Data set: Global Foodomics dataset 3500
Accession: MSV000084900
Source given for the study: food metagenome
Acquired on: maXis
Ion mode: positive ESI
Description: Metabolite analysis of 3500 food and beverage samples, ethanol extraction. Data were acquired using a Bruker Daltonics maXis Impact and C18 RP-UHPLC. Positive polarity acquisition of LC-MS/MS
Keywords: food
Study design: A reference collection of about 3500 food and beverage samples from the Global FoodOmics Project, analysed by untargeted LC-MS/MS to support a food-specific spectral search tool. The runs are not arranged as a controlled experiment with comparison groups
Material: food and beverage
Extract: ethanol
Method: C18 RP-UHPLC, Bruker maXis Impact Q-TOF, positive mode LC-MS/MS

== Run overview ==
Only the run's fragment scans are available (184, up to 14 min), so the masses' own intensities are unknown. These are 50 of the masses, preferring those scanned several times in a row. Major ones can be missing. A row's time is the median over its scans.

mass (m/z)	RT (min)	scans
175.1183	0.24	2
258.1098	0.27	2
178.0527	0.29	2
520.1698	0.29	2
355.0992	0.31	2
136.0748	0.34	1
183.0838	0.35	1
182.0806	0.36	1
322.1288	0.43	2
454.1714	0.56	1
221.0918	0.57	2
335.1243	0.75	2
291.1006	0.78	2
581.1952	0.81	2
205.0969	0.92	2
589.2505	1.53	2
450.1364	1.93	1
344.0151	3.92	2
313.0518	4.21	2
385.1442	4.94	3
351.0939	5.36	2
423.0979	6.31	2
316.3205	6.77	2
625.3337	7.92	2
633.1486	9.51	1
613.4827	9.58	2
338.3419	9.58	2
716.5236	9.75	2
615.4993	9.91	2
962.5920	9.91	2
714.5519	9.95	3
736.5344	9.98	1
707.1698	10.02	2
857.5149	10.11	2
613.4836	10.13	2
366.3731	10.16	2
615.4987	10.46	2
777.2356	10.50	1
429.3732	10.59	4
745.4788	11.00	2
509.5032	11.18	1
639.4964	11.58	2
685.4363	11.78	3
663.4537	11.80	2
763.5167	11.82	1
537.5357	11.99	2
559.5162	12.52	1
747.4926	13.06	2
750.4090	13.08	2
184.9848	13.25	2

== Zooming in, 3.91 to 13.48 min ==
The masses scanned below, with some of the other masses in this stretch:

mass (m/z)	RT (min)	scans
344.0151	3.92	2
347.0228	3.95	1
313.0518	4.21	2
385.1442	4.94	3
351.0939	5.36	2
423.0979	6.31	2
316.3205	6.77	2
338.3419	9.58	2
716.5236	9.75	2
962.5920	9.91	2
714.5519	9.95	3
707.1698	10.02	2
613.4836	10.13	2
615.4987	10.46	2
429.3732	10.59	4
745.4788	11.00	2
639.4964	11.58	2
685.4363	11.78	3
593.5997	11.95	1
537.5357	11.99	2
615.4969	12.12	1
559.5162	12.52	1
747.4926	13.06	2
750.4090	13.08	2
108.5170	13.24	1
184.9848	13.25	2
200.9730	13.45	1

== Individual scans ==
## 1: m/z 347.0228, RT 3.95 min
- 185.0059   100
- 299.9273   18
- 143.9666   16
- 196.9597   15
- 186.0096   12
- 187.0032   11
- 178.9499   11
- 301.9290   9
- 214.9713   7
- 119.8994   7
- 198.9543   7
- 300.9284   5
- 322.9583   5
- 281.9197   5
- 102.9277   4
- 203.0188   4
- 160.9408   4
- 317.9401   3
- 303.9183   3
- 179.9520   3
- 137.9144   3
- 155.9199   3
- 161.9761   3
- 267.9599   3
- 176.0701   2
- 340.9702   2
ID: Likely inorganic or metal-containing ion.

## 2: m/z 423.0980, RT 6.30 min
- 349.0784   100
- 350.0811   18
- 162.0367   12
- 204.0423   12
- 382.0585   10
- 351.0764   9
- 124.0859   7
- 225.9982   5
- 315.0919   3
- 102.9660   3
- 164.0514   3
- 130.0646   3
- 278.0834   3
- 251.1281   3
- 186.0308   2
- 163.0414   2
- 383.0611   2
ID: By mass alone: 124.0859 C6H10N3+. Ranked ion formulas (unconfirmed): C20H20N2NaO5S+, score 0.12.

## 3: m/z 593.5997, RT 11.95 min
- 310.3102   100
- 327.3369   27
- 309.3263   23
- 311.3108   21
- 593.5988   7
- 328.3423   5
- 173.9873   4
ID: Likely CCCCCCCCCCCCCCCCCC(=O)NCCNC(=O)CCCCCCCCCCCCCCCCC or a close isomer (C38H76N2O2, [M+H]+).
Assigned peaks:
  309.3263 C20H41N2+
  310.3102 C20H40NO+
  327.3369 C20H43N2O+
  593.5988 C38H77N2O2+ (precursor)

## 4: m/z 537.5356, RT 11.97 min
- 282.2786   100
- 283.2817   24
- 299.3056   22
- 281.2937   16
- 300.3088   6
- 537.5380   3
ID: [M+H]+ of C34H68N2O2; a weak lead is N-[2-(hexadecanoylamino)ethyl]hexadecanamide, CCCCCCCCCCCCCCCC(=O)NCCNC(=O)CCCCCCCCCCCCCCC or something close to it. Class: Fatty Acyls.
Assigned peaks:
  281.2937 C18H37N2+
  282.2786 C18H36NO+
  299.3056 C18H39N2O+
  537.5380 C34H69N2O2+ (precursor)

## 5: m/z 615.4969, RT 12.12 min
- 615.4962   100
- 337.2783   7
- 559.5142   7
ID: Ion formula probably C37H68NaO5+. This scan alone may not settle the call.

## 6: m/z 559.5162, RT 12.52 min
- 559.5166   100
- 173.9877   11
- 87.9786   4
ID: Likely inorganic or metal-containing ion. This scan alone may not settle the call.

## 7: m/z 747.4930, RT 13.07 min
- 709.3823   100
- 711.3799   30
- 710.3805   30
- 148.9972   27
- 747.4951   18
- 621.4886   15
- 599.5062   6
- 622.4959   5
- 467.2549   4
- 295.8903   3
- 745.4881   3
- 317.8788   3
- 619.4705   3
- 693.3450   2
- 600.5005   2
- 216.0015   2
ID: Ion formula probably C41H73NaO8P+. Some main peaks are unassigned, so the spectrum may be mixed.

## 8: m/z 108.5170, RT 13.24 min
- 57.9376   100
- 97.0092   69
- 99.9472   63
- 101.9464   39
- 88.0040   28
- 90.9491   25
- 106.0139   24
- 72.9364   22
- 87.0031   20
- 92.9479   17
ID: Likely inorganic or metal-containing ion. This scan alone may not settle the call.

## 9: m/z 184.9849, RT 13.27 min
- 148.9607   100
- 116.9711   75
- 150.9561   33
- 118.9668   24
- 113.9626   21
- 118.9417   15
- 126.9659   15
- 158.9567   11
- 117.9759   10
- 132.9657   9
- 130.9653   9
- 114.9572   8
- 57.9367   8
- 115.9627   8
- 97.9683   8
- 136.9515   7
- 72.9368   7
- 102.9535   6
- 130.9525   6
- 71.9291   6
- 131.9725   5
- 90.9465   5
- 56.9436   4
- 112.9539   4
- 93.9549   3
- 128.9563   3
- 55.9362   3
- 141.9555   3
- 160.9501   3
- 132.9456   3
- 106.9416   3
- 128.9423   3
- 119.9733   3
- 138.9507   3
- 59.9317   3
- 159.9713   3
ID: Likely inorganic or metal-containing ion.

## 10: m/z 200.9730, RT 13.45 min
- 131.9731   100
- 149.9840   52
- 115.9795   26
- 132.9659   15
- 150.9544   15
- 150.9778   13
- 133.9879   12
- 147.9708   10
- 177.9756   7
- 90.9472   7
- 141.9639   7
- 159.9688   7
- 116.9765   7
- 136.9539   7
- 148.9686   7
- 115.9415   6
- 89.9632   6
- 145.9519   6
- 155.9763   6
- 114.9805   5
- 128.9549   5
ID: Likely inorganic or metal-containing ion.

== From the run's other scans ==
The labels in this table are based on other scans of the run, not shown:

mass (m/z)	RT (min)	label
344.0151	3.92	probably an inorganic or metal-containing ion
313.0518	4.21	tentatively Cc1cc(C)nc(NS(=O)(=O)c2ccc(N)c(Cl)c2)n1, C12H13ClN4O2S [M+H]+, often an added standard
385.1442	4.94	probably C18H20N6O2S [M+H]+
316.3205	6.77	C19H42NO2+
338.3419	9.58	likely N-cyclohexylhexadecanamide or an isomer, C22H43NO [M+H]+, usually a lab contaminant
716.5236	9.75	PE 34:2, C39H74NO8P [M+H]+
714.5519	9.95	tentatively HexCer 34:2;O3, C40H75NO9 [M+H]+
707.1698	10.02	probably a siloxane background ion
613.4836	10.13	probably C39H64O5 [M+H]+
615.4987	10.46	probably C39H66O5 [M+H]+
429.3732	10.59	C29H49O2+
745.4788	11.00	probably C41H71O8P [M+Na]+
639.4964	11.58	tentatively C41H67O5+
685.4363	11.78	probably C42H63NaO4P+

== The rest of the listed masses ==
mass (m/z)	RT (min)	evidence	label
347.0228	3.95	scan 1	probably an inorganic or metal-containing ion
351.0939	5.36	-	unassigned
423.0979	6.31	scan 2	unassigned
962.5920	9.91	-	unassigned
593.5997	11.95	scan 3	likely CCCCCCCCCCCCCCCCCC(=O)NCCNC(=O)CCCCCCCCCCCCCCCCC or an isomer, C38H76N2O2 [M+H]+, usually a lab contaminant
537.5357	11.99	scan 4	tentatively N-[2-(hexadecanoylamino)ethyl]hexadecanamide or an isomer, C34H68N2O2 [M+H]+, usually a lab contaminant
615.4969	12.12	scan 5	tentatively C37H68NaO5+
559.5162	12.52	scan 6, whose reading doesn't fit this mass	unassigned
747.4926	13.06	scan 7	tentatively C41H73NaO8P+ (the spectrum may be mixed)
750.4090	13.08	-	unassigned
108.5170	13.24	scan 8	probably an inorganic or metal-containing ion
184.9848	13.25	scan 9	probably an inorganic or metal-containing ion
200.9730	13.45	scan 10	probably an inorganic or metal-containing ion